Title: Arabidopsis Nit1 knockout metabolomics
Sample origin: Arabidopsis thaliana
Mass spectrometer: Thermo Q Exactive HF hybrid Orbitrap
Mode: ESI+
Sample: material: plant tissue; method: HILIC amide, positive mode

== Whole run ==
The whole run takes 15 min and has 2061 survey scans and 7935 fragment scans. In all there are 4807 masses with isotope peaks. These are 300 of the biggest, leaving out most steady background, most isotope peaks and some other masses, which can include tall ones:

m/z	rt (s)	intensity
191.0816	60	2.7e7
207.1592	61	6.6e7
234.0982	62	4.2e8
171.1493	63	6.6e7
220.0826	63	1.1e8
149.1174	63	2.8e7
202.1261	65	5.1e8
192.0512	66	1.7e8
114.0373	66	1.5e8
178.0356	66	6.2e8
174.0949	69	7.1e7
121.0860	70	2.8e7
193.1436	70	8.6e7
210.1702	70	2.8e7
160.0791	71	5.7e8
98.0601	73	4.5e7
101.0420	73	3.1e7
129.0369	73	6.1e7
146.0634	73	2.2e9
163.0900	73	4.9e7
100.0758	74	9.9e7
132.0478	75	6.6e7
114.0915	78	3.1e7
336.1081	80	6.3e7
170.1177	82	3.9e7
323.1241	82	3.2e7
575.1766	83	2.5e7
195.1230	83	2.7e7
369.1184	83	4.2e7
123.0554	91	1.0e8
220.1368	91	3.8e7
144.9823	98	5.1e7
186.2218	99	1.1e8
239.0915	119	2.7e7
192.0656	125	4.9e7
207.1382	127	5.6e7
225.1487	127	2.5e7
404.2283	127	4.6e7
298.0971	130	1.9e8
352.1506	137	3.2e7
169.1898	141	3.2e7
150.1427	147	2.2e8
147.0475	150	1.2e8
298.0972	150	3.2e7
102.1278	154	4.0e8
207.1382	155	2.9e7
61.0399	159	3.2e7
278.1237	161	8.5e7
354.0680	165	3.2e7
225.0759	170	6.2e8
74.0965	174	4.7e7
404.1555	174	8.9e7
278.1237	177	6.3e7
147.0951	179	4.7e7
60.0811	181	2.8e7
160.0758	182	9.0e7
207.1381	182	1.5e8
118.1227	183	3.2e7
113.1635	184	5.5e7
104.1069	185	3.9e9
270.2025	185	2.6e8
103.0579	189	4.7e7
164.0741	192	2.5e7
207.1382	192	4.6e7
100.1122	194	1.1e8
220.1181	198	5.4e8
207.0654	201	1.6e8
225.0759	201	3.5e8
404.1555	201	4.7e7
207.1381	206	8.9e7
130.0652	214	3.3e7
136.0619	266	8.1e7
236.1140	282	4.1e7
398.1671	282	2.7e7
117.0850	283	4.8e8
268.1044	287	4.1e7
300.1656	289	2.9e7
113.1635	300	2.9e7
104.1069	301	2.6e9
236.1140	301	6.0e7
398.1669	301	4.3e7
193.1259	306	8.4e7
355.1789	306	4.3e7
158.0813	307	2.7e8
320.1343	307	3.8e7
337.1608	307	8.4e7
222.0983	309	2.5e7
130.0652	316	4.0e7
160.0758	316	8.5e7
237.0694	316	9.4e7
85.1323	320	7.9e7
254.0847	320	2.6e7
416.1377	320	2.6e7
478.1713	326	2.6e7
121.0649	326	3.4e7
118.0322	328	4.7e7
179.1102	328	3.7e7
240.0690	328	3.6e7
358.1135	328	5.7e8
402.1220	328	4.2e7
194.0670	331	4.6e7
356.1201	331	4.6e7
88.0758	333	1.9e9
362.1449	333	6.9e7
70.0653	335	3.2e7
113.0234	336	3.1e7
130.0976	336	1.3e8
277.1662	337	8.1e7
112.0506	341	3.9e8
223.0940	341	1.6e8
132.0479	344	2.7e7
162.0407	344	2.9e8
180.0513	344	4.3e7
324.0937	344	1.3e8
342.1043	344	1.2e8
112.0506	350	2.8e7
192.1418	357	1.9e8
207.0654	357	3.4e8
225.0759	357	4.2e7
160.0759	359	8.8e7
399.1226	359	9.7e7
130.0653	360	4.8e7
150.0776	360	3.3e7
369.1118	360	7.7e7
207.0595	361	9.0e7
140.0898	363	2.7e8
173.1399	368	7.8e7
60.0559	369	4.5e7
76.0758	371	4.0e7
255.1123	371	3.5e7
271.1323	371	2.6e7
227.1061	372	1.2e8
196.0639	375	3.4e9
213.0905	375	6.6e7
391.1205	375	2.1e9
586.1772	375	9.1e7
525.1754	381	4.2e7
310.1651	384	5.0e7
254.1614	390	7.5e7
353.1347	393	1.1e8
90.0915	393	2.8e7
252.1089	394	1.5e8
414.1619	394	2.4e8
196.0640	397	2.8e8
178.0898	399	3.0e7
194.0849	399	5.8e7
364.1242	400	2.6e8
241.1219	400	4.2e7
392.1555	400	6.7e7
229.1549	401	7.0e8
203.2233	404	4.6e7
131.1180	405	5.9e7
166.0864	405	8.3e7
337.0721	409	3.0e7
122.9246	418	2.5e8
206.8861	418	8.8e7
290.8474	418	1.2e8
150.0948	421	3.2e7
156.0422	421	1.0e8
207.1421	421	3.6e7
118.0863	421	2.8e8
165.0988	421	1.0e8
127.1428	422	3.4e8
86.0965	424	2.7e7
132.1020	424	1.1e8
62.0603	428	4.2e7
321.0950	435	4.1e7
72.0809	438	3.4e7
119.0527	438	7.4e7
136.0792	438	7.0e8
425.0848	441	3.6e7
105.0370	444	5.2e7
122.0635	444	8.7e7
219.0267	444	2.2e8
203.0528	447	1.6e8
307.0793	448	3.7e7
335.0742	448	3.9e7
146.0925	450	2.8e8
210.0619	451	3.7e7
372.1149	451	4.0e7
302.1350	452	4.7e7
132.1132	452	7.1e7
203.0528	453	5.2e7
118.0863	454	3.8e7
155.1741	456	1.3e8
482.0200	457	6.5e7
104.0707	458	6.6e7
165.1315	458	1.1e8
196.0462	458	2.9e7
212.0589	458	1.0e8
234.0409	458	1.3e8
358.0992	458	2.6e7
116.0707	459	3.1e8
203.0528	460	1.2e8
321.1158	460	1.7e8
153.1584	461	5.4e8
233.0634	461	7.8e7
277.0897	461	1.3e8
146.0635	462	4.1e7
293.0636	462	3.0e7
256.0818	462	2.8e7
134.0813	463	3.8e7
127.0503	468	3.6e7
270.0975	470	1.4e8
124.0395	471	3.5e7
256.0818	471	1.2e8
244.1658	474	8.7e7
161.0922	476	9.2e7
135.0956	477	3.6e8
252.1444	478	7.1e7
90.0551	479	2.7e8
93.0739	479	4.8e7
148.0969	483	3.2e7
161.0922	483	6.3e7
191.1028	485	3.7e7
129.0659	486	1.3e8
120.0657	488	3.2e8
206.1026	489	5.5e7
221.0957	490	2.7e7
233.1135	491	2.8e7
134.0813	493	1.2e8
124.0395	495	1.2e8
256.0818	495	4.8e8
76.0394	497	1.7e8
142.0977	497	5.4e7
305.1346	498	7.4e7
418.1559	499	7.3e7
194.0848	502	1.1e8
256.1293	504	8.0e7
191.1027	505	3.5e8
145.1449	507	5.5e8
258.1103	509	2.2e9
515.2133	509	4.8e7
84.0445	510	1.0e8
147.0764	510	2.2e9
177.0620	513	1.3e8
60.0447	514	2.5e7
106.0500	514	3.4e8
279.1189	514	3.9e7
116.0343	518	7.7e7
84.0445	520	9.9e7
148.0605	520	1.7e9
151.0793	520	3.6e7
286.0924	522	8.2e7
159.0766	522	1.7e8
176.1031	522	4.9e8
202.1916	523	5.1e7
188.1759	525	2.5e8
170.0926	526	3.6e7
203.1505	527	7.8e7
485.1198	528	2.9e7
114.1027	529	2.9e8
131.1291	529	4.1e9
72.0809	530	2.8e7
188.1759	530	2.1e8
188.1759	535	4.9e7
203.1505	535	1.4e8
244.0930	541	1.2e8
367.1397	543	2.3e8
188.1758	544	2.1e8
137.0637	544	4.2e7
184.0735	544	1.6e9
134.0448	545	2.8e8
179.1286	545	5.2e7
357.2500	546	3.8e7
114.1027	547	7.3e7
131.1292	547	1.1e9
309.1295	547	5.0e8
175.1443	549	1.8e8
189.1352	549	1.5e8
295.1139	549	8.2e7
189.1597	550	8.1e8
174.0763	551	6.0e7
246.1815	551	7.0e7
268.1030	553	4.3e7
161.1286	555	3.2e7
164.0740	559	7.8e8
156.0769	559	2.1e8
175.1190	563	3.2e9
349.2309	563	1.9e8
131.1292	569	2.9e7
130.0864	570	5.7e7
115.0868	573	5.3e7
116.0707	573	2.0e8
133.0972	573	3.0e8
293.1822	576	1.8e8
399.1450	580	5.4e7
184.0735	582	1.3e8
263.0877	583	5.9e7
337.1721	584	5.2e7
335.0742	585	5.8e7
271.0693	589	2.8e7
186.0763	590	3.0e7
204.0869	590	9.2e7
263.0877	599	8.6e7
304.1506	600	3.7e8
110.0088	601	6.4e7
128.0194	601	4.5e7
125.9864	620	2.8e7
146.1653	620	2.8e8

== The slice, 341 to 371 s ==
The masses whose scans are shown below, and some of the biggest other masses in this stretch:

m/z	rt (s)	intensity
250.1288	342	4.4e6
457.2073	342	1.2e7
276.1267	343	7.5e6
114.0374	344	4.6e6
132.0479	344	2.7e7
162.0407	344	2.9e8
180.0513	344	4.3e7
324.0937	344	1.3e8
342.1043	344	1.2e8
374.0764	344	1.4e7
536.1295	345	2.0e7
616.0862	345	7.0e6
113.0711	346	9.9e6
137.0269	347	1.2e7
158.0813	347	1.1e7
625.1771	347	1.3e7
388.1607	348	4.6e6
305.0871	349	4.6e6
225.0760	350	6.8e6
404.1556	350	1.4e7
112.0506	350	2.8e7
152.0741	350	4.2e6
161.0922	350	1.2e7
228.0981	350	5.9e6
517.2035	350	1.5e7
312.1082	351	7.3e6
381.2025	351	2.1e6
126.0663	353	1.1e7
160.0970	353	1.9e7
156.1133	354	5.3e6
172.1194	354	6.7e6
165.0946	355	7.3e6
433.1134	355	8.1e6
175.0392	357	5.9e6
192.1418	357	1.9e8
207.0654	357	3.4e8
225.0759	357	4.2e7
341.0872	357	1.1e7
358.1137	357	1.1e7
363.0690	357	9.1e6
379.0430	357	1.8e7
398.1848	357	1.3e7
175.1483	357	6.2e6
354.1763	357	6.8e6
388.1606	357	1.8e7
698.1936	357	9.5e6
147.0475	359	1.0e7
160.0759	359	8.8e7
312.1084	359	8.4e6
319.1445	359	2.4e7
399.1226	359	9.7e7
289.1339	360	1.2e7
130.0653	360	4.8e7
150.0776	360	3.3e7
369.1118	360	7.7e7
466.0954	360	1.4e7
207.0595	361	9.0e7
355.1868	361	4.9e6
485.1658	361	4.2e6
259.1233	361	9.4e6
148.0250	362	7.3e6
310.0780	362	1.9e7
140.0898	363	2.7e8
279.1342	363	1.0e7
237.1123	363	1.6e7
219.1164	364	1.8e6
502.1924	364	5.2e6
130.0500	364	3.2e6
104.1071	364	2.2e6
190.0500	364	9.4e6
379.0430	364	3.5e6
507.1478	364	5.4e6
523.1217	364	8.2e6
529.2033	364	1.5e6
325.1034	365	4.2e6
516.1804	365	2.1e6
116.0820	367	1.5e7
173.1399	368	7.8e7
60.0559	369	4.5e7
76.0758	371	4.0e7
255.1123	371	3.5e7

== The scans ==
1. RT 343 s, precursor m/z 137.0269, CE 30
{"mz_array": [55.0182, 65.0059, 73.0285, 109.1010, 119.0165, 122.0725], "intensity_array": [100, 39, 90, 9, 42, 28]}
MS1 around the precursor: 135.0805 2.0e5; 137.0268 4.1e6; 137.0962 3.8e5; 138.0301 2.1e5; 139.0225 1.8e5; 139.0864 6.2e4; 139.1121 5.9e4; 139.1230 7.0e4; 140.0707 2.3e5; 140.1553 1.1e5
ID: [M+H]+ of C4H8O3S, probably 3-methylsulfinylpropanoic acid, C[S+]([O-])CCC(=O)O. Class: Sulfoxides.
Ranked candidates for C4H8O3S [M+H]+: 3-methylsulfinylpropanoic acid, C[S+]([O-])CCC(=O)O (71%); not listed (29%)
Peak assignments: m/z 55.0182 C3H3O+; m/z 65.0059 CH5OS+ loss of C3H4O2; m/z 73.0285 C3H5O2+ loss of CH4OS; m/z 119.0165 C4H7O2S+ loss of H2O

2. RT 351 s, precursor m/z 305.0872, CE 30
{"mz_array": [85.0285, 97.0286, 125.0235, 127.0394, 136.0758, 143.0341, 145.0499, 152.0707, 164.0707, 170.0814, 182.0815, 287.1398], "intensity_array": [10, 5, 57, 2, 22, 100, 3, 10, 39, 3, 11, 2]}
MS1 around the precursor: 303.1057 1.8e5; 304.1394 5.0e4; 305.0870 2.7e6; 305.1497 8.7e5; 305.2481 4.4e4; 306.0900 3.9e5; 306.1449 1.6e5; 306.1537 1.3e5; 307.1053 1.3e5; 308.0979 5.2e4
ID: C12H17O9+; most likely C12H16O9 as [M+H]+. No structure assigned.
Peak assignments: m/z 85.0285 C4H5O2+; m/z 97.0286 C5H5O2+; m/z 125.0235 C6H5O3+; m/z 143.0341 C6H7O4+

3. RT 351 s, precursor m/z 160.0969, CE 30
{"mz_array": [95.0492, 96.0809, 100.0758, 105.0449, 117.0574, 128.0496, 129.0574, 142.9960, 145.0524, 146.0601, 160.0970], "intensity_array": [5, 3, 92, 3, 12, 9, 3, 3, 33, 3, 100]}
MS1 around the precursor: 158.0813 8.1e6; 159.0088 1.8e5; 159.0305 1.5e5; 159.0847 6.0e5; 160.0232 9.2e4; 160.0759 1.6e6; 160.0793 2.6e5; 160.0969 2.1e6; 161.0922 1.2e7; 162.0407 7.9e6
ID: C7H14NO3+; most likely C7H13NO3 as [M+H]+. No structure assigned.
Ranked candidates for C7H13NO3 [M+H]+: 3-morpholin-4-ylpropanoic acid, O=C(O)CCN1CCOCC1 (24%); not listed (76%)
Peak assignments: m/z 95.0492 C6H7O+; m/z 100.0758 C5H10NO+ loss of C2H4O2; m/z 160.0970 precursor

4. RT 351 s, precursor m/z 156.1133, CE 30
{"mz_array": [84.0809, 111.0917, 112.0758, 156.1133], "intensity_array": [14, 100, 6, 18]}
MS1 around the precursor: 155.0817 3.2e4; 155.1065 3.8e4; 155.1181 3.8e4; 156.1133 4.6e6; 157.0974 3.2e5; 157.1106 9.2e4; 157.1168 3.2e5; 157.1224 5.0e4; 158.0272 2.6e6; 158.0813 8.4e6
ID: C7H14N3O+; most likely C7H13N3O as [M+H]+. No structure assigned. Class: Carboxylic acids and derivatives.
Peak assignments: m/z 84.0809 C5H10N+ loss of C2H4N2O; m/z 111.0917 C6H11N2+ loss of CH3NO; m/z 112.0758 C6H10NO+ loss of CH4N2; m/z 156.1133 precursor

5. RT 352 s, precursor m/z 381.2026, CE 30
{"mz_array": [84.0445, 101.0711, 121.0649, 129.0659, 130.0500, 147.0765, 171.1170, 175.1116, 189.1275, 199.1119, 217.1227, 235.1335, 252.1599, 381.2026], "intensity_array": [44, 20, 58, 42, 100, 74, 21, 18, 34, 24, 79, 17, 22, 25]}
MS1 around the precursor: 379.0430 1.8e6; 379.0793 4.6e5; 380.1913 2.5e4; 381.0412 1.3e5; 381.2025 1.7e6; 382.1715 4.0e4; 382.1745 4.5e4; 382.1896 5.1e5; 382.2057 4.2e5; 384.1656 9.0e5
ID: C19H29N2O6+; most likely C19H28N2O6 as [M+H]+. No structure assigned. Class: Carboxylic acids and derivatives.
Peak assignments: m/z 84.0445 C4H6NO+; m/z 101.0711 C4H9N2O+; m/z 121.0649 C8H9O+; m/z 129.0659 C5H9N2O2+; m/z 130.0500 C5H8NO3+; m/z 147.0765 C5H11N2O3+; m/z 171.1170 C13H15+; m/z 175.1116 C12H15O+; m/z 189.1275 C13H17O+; m/z 199.1119 C14H15O+; m/z 217.1227 C14H17O2+; m/z 235.1335 C14H19O3+; m/z 252.1599 C14H22NO3+; m/z 381.2026 precursor

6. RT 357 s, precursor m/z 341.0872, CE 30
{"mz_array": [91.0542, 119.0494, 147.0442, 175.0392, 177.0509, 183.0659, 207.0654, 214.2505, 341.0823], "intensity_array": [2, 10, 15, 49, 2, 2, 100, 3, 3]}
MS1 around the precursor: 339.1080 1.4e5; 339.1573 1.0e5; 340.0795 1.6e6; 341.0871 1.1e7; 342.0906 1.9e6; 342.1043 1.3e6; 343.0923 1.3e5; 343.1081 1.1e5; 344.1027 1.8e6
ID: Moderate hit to Sinapoyl malate, O(C)c1cc(C=CC(=O)OC(CC(=O)O)C(=O)O)cc(OC)c1O; C15H16O9 as [M+H]+. The formula is firmer than the structure.
Peak assignments: m/z 91.0542 C7H7+; m/z 119.0494 C8H7O+; m/z 147.0442 C9H7O2+; m/z 175.0392 C10H7O3+; m/z 207.0654 C11H11O4+

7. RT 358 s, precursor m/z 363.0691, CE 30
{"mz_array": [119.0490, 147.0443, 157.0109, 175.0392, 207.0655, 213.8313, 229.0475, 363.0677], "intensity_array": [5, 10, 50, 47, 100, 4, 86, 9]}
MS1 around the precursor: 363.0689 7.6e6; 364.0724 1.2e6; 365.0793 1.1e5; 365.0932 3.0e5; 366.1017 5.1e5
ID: Elutes with scan 6, and the two masses fit one molecule, C15H16O9, as [M+H]+ there and [M+Na]+ here. The ion is then C15H16NaO9+.
Peak assignments: m/z 119.0490 C8H7O+; m/z 147.0443 C9H7O2+; m/z 157.0109 C4H6NaO5+; m/z 175.0392 C10H7O3+; m/z 207.0655 C11H11O4+; m/z 229.0475 C11H10NaO4+; m/z 363.0677 precursor

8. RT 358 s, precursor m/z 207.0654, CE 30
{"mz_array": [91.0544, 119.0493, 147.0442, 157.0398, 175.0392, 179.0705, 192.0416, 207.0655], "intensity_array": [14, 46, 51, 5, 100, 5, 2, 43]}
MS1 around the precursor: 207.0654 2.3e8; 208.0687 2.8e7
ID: The ion is C11H11O4+. Class: Cinnamic acids and derivatives. May be an in-source fragment.
Peak assignments: m/z 91.0544 C7H7+; m/z 119.0493 C8H7O+ loss of C3H4O3; m/z 147.0442 C9H7O2+ loss of C2H4O2; m/z 175.0392 C10H7O3+ loss of CH4O; m/z 179.0705 C10H11O3+ loss of CO; m/z 207.0655 precursor

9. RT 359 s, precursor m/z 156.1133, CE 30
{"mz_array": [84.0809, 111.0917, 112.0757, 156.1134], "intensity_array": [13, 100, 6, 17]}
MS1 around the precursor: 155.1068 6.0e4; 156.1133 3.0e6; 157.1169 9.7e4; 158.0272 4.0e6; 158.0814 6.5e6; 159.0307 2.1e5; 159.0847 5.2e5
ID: C7H14N3O+; most likely C7H13N3O as [M+H]+. No structure assigned. Class: Carboxylic acids and derivatives.
Peak assignments: m/z 84.0809 C5H10N+ loss of C2H4N2O; m/z 111.0917 C6H11N2+ loss of CH3NO; m/z 112.0757 C6H10NO+ loss of CH4N2; m/z 156.1134 precursor

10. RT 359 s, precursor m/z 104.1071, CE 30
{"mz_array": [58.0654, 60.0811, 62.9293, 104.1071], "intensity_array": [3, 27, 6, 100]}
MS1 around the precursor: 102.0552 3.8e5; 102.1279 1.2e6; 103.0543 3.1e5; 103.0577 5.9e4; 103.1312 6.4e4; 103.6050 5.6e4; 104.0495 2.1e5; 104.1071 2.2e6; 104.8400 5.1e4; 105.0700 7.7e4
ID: Choline, C[N+](C)(C)CCO; C5H14NO, [M]+. No standard was run. Class: Organonitrogen compounds.
Ranked candidates for C5H14NO [M]+: Choline, C[N+](C)(C)CCO (92%); not listed (8%)
Peak assignments: m/z 58.0654 C3H8N+ dimethyliminium; m/z 60.0811 C3H10N+ protonated trimethylamine; m/z 104.1071 precursor

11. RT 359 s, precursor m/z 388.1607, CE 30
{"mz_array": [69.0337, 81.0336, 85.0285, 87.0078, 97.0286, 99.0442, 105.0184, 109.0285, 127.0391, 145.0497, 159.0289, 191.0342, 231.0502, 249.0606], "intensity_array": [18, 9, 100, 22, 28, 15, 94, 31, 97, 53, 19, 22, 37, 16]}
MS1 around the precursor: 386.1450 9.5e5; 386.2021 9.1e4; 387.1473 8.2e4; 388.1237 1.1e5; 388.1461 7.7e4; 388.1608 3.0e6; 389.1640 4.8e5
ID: C17H26NO9+; most likely C17H22O9 as [M+NH4]+. No structure assigned. Class: Organooxygen compounds.
Ranked candidates for C17H22O9 [M+NH4]+: O=C(O)CC(=O)OCC1OC(OCCc2ccccc2)C(O)C(O)C1O (in silico) (15%); not listed (85%)
Peak assignments: m/z 69.0337 C4H5O+; m/z 81.0336 C5H5O+; m/z 85.0285 C4H5O2+; m/z 87.0078 C3H3O3+; m/z 97.0286 C5H5O2+; m/z 99.0442 C5H7O2+; m/z 105.0184 C3H5O4+; m/z 109.0285 C6H5O2+; m/z 127.0391 C6H7O3+; m/z 145.0497 C6H9O4+; m/z 159.0289 C6H7O5+; m/z 191.0342 C10H7O4+; m/z 231.0502 C9H11O7+; m/z 249.0606 C9H13O8+

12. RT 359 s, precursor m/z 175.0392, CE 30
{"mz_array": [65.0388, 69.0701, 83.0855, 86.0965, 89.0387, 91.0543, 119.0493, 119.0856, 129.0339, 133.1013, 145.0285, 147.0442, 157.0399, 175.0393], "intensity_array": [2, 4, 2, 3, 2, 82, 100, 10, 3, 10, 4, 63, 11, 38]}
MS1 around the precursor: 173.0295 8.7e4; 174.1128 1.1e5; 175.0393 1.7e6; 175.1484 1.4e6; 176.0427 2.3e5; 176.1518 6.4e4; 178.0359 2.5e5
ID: Comes out with scan 6, whose fragments include this mass, so it may be a piece broken off in the ion source. Without that clue: The ion is C10H7O3+. May be an in-source fragment.
Peak assignments: m/z 91.0543 C7H7+ loss of C3O3; m/z 119.0493 C8H7O+ loss of C2O2; m/z 145.0285 C9H5O2+ loss of CH2O; m/z 147.0442 C9H7O2+ loss of CO; m/z 175.0393 precursor

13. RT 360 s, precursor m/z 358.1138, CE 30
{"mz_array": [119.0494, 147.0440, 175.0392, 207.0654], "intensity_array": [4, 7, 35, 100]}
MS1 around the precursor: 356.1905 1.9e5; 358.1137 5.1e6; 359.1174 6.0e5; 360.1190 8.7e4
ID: Appears at about the same time as scan 6, and together they fit one molecule, C15H16O9, as [M+H]+ there and [M+NH4]+ here. The ion is then C15H20NO9+.
Peak assignments: m/z 119.0494 C8H7O+; m/z 147.0440 C9H7O2+; m/z 175.0392 C10H7O3+; m/z 207.0654 C11H11O4+

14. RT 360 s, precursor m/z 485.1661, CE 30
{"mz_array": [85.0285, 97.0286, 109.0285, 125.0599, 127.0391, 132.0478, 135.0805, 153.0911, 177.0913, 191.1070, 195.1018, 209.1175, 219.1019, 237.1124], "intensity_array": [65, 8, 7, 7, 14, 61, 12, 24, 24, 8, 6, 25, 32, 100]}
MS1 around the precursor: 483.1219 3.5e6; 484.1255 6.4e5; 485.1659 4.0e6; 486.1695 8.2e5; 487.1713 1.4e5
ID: C22H29O12+; most likely C22H28O12 as [M+H]+. No structure assigned.
Peak assignments: m/z 85.0285 C4H5O2+; m/z 97.0286 C5H5O2+; m/z 109.0285 C6H5O2+; m/z 125.0599 C7H9O2+; m/z 127.0391 C6H7O3+; m/z 135.0805 C9H11O+; m/z 153.0911 C9H13O2+; m/z 177.0913 C11H13O2+; m/z 191.1070 C12H15O2+; m/z 195.1018 C11H15O3+; m/z 209.1175 C12H17O3+; m/z 219.1019 C13H15O3+; m/z 237.1124 C13H17O4+

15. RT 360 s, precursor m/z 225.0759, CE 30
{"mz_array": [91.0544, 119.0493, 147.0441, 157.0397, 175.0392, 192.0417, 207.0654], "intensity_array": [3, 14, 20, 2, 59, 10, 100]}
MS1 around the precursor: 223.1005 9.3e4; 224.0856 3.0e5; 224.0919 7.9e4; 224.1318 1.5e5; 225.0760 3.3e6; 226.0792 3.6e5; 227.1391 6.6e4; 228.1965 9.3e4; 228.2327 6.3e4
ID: C11H12O5, seen as [M+H]+. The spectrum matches Sinapic acid, COc1cc(C=CC(=O)O)cc(OC)c1O (MSI level 2). Compound class: Cinnamic acids and derivatives.
Peak assignments: m/z 91.0544 C7H7+ benzyl/tropylium; m/z 119.0493 C8H7O+; m/z 147.0441 C9H7O2+ coumaroyl acylium; m/z 175.0392 C10H7O3+; m/z 192.0417 C10H8O4+•; m/z 207.0654 C11H11O4+ loss of H2O

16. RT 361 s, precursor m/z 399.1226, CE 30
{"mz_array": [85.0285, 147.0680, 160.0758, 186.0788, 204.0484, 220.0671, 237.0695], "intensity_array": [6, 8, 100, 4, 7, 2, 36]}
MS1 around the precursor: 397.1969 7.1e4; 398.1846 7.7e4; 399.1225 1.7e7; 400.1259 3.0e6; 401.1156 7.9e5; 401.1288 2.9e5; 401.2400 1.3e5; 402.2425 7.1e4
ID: C17H23N2O7S+; most likely C17H22N2O7S as [M+H]+. No structure assigned.
Ranked candidates for C17H22N2O7S [M+H]+: COc1cccc2[nH]cc(CC(=NO)SC3OC(CO)C(O)C(O)C3O)c12 (49%); not listed (51%)
Peak assignments: m/z 85.0285 C4H5O2+; m/z 160.0758 C10H10NO+; m/z 204.0484 C11H10NOS+; m/z 237.0695 C11H13N2O2S+

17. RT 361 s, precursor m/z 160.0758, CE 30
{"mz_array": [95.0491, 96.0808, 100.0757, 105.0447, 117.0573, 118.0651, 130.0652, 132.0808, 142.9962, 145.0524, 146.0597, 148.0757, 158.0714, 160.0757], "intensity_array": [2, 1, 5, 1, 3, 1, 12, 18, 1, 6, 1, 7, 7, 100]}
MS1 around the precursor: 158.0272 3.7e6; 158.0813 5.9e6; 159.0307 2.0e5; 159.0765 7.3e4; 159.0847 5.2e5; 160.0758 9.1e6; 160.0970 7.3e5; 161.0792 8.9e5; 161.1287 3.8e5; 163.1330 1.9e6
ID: Appears at about the same time as scan 16, whose fragments include this mass, so it may be a piece formed before the scan. From this scan alone: The ion is C10H10NO+. Class: Indoles and derivatives.
Peak assignments: m/z 95.0491 C6H7O+ loss of C4H3N; m/z 117.0573 C8H7N+•; m/z 118.0651 C8H8N+ loss of C2H2O; m/z 130.0652 C9H8N+ loss of CH2O; m/z 132.0808 C9H10N+ loss of CO; m/z 145.0524 C9H7NO+•

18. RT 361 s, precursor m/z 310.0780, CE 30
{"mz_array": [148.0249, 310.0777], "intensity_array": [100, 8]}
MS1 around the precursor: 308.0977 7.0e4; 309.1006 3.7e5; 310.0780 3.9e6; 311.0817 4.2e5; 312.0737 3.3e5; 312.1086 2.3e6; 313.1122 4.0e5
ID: Ion formula probably C11H20NO5S2+.
Ranked candidates for C11H19NO5S2 [M+H]+: CSC=CCC(=N)SC1OC(CO)C(O)C(O)C1O (in silico) (12%); not listed (88%)
Peak assignments: m/z 148.0249 C5H10NS2+; m/z 310.0777 precursor

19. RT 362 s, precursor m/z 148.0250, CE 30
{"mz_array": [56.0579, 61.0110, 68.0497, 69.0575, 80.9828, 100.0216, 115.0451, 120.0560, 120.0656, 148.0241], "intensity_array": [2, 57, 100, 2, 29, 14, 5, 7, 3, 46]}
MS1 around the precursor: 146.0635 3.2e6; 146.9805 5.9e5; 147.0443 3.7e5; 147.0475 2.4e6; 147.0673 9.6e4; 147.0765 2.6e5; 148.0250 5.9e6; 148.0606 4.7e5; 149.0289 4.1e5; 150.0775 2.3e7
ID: Elutes with scan 18, whose fragments include this mass, so it may be a piece formed before the scan. Without that clue: The ion is C5H10NS2+.
Peak assignments: m/z 61.0110 C2H5S+ loss of C3H5NS; m/z 68.0497 C4H6N+ loss of CH4S2; m/z 80.9828 CH5S2+ loss of C4H5N; m/z 100.0216 C4H6NS+ loss of CH4S; m/z 148.0241 precursor

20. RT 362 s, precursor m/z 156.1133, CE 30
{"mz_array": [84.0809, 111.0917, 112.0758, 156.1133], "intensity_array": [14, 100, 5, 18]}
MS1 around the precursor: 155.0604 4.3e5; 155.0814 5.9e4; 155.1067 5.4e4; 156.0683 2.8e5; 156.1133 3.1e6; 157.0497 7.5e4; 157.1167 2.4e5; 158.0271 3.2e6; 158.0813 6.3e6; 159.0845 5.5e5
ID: The ion is C7H14N3O+. Class: Carboxylic acids and derivatives.
Peak assignments: m/z 84.0809 C5H10N+ loss of C2H4N2O; m/z 111.0917 C6H11N2+ loss of CH3NO; m/z 112.0758 C6H10NO+ loss of CH4N2; m/z 156.1133 precursor

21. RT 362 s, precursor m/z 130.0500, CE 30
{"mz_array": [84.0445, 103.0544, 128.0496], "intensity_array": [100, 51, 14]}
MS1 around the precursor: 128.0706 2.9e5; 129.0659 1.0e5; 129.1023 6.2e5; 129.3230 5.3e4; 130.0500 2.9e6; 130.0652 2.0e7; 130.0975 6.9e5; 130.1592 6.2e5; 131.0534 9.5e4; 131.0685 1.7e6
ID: C5H8NO3+; most likely C5H7NO3 as [M+H]+. No structure assigned. The spectrum may be mixed.
Ranked candidates for C5H7NO3 [M+H]+: Pyroglutamic acid, O=C1CCC(C(=O)O)N1 (20%); not listed (80%)
Peak assignments: m/z 84.0445 C4H6NO+ loss of CH2O2

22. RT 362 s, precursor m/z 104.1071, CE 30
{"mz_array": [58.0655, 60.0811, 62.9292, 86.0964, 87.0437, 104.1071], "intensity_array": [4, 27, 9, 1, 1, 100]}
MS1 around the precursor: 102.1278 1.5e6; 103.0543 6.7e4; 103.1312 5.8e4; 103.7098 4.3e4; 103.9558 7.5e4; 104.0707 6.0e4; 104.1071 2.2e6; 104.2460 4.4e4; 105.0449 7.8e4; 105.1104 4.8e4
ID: Choline, C[N+](C)(C)CCO; C5H14NO, [M]+. No standard was run.
Ranked candidates for C5H14NO [M]+: Choline, C[N+](C)(C)CCO (91%); not listed (9%)
Peak assignments: m/z 58.0655 C3H8N+ dimethyliminium; m/z 60.0811 C3H10N+ protonated trimethylamine; m/z 104.1071 precursor

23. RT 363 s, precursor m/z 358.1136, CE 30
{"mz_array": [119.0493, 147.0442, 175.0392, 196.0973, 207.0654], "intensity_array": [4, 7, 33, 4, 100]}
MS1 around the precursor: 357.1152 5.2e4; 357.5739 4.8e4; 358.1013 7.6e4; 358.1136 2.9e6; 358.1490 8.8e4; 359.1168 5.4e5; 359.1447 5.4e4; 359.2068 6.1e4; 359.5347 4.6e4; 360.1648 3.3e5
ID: Appears at about the same time as scan 6, and the two masses fit one molecule, C15H16O9, as [M+H]+ there and [M+NH4]+ here. That would make the ion C15H20NO9+.
Peak assignments: m/z 119.0493 C8H7O+; m/z 147.0442 C9H7O2+; m/z 175.0392 C10H7O3+; m/z 196.0973 C10H14NO3+; m/z 207.0654 C11H11O4+

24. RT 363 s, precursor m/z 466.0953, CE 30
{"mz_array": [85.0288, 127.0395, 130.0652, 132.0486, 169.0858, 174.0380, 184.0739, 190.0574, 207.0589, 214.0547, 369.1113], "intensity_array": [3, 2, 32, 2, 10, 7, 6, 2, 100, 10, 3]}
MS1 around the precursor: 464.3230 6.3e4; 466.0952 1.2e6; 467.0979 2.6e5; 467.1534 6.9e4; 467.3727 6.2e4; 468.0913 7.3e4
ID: C16H24N3O9S2+; most likely C16H20N2O9S2 as [M+NH4]+. No structure assigned. Class: Organooxygen compounds.
Peak assignments: m/z 130.0652 C9H8N+; m/z 169.0858 C9H13O3+; m/z 174.0380 C10H8NS+; m/z 207.0589 C10H11N2OS+

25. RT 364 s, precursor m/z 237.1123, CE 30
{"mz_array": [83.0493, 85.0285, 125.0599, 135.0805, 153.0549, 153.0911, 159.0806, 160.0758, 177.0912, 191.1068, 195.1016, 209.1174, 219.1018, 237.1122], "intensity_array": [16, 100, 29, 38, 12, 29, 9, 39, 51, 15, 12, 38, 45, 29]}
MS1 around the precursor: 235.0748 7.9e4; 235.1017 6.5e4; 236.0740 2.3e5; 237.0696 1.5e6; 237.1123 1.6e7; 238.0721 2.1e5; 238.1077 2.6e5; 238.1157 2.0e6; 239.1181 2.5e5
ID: The ion is C13H17O4+.
Peak assignments: m/z 83.0493 C5H7O+; m/z 85.0285 C4H5O2+; m/z 125.0599 C7H9O2+; m/z 135.0805 C9H11O+; m/z 153.0549 C8H9O3+ loss of C5H8O; m/z 153.0911 C9H13O2+ loss of C4H4O2; m/z 159.0806 C11H11O+ loss of C2H6O3; m/z 177.0912 C11H13O2+ loss of C2H4O2; m/z 191.1068 C12H15O2+ loss of CH2O2; m/z 195.1016 C11H15O3+ loss of C2H2O; m/z 209.1174 C12H17O3+ loss of CO; m/z 219.1018 C13H15O3+ loss of H2O; m/z 237.1122 precursor

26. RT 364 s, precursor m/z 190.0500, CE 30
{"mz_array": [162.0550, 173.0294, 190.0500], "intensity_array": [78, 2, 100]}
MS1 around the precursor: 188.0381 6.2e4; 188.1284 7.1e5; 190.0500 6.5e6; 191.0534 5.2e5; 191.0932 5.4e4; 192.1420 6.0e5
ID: Tentatively Kynurenic acid, O=C(O)c1cc(=O)c2ccccc2[nH]1 (C10H7NO3, [M+H]+).
Ranked candidates for C10H7NO3 [M+H]+: Kynurenic acid, O=C(O)c1cc(=O)c2ccccc2[nH]1 (52%); 8-hydroxy-2-quinolinecarboxylic acid, O=C(O)c1ccc2cccc(O)c2n1 (7%); not listed (41%)
Peak assignments: m/z 162.0550 C9H8NO2+ loss of CO; m/z 190.0500 precursor

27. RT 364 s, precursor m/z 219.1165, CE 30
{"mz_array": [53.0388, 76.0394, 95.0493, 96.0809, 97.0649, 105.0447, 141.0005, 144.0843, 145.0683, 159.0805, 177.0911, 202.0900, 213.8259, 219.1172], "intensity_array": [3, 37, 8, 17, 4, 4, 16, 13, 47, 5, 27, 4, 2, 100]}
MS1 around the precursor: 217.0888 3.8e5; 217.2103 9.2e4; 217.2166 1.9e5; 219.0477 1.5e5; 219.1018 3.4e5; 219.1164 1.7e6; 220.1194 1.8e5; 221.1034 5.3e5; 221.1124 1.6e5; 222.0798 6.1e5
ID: [M+H]+ of C9H18N2O2S, probably Thiofanox, CNC(=O)ON=C(CSC)C(C)(C)C.
Ranked candidates for C9H18N2O2S [M+H]+: Thiofanox, CNC(=O)ON=C(CSC)C(C)(C)C (77%); not listed (23%)
Peak assignments: m/z 53.0388 C4H5+; m/z 76.0394 C2H6NO2+; m/z 95.0493 C6H7O+; m/z 96.0809 C6H10N+; m/z 97.0649 C6H9O+; m/z 105.0447 C6H5N2+; m/z 144.0843 C7H14NS+ loss of C2H5NO2; m/z 145.0683 C7H13OS+ loss of C2H6N2O; m/z 202.0900 C9H16NO2S+ loss of NH3; m/z 219.1172 precursor

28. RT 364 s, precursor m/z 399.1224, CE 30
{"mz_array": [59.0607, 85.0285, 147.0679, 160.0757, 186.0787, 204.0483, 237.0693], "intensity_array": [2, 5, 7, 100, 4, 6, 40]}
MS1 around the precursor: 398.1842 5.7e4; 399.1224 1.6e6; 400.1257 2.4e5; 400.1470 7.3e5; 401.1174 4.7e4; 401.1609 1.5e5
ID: C17H23N2O7S+; most likely C17H22N2O7S as [M+H]+. No structure assigned.
Ranked candidates for C17H22N2O7S [M+H]+: COc1cccc2[nH]cc(CC(=NO)SC3OC(CO)C(O)C(O)C3O)c12 (49%); not listed (51%)
Peak assignments: m/z 85.0285 C4H5O2+; m/z 160.0757 C10H10NO+; m/z 204.0483 C11H10NOS+; m/z 237.0693 C11H13N2O2S+

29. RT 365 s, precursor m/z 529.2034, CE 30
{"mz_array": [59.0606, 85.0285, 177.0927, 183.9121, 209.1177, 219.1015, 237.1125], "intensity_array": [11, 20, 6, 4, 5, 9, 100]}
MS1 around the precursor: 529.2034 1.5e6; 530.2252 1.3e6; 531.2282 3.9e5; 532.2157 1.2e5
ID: Ion formula probably C23H33N2O12+. This spectrum alone may not be enough to confirm it.
Peak assignments: m/z 59.0606 C2H7N2+; m/z 85.0285 C4H5O2+; m/z 209.1177 C12H17O3+; m/z 219.1015 C13H15O3+; m/z 237.1125 C13H17O4+

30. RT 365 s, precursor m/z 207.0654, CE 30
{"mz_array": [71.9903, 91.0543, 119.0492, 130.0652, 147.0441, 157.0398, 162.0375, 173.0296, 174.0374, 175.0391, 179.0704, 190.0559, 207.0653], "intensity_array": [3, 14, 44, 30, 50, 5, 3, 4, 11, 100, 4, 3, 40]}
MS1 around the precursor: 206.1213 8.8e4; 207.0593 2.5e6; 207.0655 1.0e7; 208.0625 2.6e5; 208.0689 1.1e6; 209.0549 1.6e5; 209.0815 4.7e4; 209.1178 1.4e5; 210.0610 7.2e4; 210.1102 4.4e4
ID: Appears at about the same time as scan 15, and together they fit one molecule, C11H12O5, as [M+H]+ there and [M+H-H2O]+ here. That would make the ion C11H11O4+.
Peak assignments: m/z 91.0543 C7H7+; m/z 119.0492 C8H7O+ loss of C3H4O3; m/z 147.0441 C9H7O2+ loss of C2H4O2; m/z 175.0391 C10H7O3+ loss of CH4O; m/z 179.0704 C10H11O3+ loss of CO; m/z 207.0653 precursor

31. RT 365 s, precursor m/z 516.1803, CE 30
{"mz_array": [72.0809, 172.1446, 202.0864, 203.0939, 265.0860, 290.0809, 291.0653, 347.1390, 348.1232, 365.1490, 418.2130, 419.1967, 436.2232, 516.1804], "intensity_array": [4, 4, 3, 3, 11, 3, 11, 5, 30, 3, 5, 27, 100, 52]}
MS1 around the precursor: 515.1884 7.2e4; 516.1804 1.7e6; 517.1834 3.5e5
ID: [M+H]+ of C25H29N3O7S; a weak lead is cadabicine sulfate, O=C1C=Cc2ccc(OS(=O)(=O)O)c(c2)Oc2ccc(cc2)C=CC(=O)NCCCNCCCCN1 or something close to it. Class: Macrolactams.
Ranked candidates for C25H29N3O7S [M+H]+: cadabicine sulfate, O=C1C=Cc2ccc(OS(=O)(=O)O)c(c2)Oc2ccc(cc2)C=CC(=O)NCCCNCCCCN1 (33%); O=C1C=Cc2ccc(cc2)Oc2cc(ccc2OS(=O)(=O)O)C=CC(=O)NCCCNCCCCN1 (in silico) (5%); not listed (62%)
Peak assignments: m/z 347.1390 C21H19N2O3+; m/z 418.2130 C25H28N3O3+ loss of H2O4S; m/z 419.1967 C25H27N2O4+ loss of H3NO3S; m/z 436.2232 C25H30N3O4+ loss of SO3; m/z 516.1804 precursor

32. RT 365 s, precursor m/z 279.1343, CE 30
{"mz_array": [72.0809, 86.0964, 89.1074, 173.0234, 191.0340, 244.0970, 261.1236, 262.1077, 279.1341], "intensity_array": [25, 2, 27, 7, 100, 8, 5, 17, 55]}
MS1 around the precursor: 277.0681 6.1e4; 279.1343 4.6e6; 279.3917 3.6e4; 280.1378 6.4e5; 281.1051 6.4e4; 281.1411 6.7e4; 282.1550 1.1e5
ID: C14H19N2O4+; most likely C14H18N2O4 as [M+H]+. No structure assigned. Class: Cinnamic acids and derivatives.
Ranked candidates for C14H18N2O4 [M+H]+: NCCCCNC(=O)C=Cc1ccc(O)c(C(=O)O)c1 (in silico) (12%); not listed (88%)
Peak assignments: m/z 72.0809 C4H10N+; m/z 89.1074 C4H13N2+; m/z 191.0340 C10H7O4+ loss of C4H12N2; m/z 244.0970 C14H14NO3+ loss of H2O + NH3; m/z 261.1236 C14H17N2O3+ loss of H2O; m/z 262.1077 C14H16NO4+ loss of NH3; m/z 279.1341 precursor

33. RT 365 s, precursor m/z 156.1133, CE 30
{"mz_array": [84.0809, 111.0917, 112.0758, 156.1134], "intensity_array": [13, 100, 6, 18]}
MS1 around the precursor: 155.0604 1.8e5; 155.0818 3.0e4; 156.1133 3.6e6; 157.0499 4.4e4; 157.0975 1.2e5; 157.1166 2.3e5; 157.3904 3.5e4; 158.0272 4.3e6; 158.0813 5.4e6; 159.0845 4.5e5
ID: The ion is C7H14N3O+. Class: Carboxylic acids and derivatives.
Peak assignments: m/z 84.0809 C5H10N+ loss of C2H4N2O; m/z 111.0917 C6H11N2+ loss of CH3NO; m/z 112.0758 C6H10NO+ loss of CH4N2; m/z 156.1134 precursor

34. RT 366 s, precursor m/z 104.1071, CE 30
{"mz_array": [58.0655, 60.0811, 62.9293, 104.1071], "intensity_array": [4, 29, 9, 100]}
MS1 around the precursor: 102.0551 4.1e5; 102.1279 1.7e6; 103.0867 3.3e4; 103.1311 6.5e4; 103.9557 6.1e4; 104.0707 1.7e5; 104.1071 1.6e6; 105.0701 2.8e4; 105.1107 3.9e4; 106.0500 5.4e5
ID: Choline, C[N+](C)(C)CCO; C5H14NO, [M]+. No standard was run. Class: Organonitrogen compounds.
Ranked candidates for C5H14NO [M]+: Choline, C[N+](C)(C)CCO (91%); not listed (9%)
Peak assignments: m/z 58.0655 C3H8N+ dimethyliminium; m/z 60.0811 C3H10N+ protonated trimethylamine; m/z 104.1071 precursor

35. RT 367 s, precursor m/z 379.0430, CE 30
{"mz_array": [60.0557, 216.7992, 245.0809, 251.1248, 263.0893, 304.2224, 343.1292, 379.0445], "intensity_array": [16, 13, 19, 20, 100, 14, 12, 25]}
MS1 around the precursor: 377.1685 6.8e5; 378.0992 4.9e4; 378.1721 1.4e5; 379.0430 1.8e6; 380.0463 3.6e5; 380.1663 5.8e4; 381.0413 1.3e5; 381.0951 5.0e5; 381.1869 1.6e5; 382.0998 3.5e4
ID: The ion is C15H16KO9+. Another ion of the same compound would help confirm this.

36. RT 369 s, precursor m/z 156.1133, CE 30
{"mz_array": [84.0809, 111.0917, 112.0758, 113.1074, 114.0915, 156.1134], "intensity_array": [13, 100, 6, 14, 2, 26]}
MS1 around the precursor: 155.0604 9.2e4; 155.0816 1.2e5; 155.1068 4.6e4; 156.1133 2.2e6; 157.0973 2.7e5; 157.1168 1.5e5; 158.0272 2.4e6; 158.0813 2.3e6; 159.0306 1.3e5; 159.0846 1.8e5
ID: The ion is C7H14N3O+. Class: Carboxylic acids and derivatives.
Peak assignments: m/z 84.0809 C5H10N+ loss of C2H4N2O; m/z 111.0917 C6H11N2+ loss of CH3NO; m/z 112.0758 C6H10NO+ loss of CH4N2; m/z 113.1074 C6H13N2+ loss of HNCO; m/z 156.1134 precursor

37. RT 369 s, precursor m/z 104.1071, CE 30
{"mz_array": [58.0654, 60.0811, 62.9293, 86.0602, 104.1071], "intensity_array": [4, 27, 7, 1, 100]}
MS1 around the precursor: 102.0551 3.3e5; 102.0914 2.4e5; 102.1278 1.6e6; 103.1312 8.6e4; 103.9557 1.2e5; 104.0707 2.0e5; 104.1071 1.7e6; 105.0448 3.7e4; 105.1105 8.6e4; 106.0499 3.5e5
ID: Choline, C[N+](C)(C)CCO; C5H14NO, [M]+. No standard was run. Class: Organonitrogen compounds.
Ranked candidates for C5H14NO [M]+: Choline, C[N+](C)(C)CCO (91%); not listed (9%)
Peak assignments: m/z 58.0654 C3H8N+ dimethyliminium; m/z 60.0811 C3H10N+ protonated trimethylamine; m/z 104.1071 precursor

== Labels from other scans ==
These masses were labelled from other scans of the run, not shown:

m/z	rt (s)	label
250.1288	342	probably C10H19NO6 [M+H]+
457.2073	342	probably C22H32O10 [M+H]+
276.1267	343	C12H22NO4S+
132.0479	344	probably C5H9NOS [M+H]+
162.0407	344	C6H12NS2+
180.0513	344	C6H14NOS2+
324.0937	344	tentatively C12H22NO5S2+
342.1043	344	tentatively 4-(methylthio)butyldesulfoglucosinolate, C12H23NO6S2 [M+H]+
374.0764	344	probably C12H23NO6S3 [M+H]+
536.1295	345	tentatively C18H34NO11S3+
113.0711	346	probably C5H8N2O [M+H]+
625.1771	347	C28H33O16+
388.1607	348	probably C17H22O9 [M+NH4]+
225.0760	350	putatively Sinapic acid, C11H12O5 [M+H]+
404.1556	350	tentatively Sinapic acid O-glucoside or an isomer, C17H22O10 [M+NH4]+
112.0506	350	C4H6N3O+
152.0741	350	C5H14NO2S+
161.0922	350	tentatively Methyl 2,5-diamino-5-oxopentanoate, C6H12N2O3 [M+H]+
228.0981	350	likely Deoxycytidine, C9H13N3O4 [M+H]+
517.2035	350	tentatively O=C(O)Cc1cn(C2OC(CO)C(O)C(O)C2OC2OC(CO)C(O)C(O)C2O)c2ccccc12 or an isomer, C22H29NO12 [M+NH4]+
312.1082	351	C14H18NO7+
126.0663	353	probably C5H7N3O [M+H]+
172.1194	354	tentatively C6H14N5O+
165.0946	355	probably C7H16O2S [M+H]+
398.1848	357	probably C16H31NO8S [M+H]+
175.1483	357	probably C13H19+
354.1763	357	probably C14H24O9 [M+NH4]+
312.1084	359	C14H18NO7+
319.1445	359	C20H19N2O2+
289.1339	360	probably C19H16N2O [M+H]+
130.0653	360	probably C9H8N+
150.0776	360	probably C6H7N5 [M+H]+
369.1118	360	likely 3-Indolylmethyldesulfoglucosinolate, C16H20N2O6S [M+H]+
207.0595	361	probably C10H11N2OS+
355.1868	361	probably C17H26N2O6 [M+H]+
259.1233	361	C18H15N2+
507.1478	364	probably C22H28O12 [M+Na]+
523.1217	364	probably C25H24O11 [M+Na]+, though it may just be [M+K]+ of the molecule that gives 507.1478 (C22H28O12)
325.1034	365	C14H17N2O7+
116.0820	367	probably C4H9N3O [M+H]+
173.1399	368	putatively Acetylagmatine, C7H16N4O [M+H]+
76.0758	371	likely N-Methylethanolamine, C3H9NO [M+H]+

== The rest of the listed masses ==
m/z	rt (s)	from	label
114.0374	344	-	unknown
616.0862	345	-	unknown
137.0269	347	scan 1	likely 3-methylsulfinylpropanoic acid, C4H8O3S [M+H]+
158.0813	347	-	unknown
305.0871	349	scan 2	probably C12H16O9 [M+H]+
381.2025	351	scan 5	probably C19H28N2O6 [M+H]+
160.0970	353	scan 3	probably C7H13NO3 [M+H]+
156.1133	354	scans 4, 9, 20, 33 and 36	probably C7H13N3O [M+H]+
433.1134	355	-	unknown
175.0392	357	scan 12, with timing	C10H7O3+, probably an in-source fragment of the molecule that gives 225.0759 (putatively Sinapic acid)
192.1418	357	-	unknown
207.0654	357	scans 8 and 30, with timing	probably [M+H-H2O]+ of the molecule that gives 225.0759 (putatively Sinapic acid)
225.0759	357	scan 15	putatively Sinapic acid, C11H12O5 [M+H]+
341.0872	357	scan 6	tentatively Sinapoyl malate or an isomer, C15H16O9 [M+H]+
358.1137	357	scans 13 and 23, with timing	probably [M+NH4]+ of the molecule that gives 341.0872 (tentatively Sinapoyl malate or an isomer)
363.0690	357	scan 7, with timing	probably [M+Na]+ of the molecule that gives 341.0872 (tentatively Sinapoyl malate or an isomer)
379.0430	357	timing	probably [M+K]+ of the molecule that gives 341.0872 (tentatively Sinapoyl malate or an isomer)
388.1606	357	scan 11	probably C17H22O9 [M+NH4]+
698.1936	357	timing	probably [2M+NH4]+ of the molecule that gives 341.0872 (tentatively Sinapoyl malate or an isomer)
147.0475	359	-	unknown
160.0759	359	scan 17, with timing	C10H10NO+, probably an in-source fragment of the molecule that gives 399.1226 (C17H22N2O7S)
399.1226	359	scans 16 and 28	probably C17H22N2O7S [M+H]+
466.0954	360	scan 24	probably C16H20N2O9S2 [M+NH4]+
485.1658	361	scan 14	probably C22H28O12 [M+H]+
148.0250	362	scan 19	C5H10NS2+
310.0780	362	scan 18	tentatively C11H20NO5S2+
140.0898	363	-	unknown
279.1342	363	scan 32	probably C14H18N2O4 [M+H]+
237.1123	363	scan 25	C13H17O4+
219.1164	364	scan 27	likely Thiofanox, C9H18N2O2S [M+H]+
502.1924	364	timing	probably [M+NH4]+ of the molecule that gives 507.1478 (C22H28O12)
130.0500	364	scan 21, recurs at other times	probably C5H7NO3 [M+H]+ (the spectrum may be mixed) (perhaps background, or a peak's tail)
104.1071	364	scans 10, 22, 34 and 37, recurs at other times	Choline, C5H14NO [M]+ (perhaps background, or a peak's tail)
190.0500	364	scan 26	tentatively Kynurenic acid, C10H7NO3 [M+H]+
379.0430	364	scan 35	probably C15H16KO9+
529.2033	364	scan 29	tentatively C23H33N2O12+
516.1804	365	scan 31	tentatively cadabicine sulfate or an isomer, C25H29N3O7S [M+H]+
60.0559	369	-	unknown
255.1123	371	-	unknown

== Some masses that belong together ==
- At 357 s, 3 masses probably come from one molecule, putatively Sinapic acid (C11H12O5): 225.0759 [M+H]+, 207.0654 [M+H-H2O]+ and 175.0392 fragment.
- At 357 s, 5 masses probably come from one molecule, tentatively Sinapoyl malate or an isomer (C15H16O9): 341.0872 [M+H]+, 363.0690 [M+Na]+, 358.1137 [M+NH4]+, 379.0430 [M+K]+ and 698.1936 [2M+NH4]+.
- At 359 s, 2 masses probably come from one molecule, C17H22N2O7S: 399.1226 [M+H]+ and 160.0759 fragment.
- At 364 s, 2 masses probably come from one molecule, C22H28O12: 507.1478 [M+Na]+ and 502.1924 [M+NH4]+.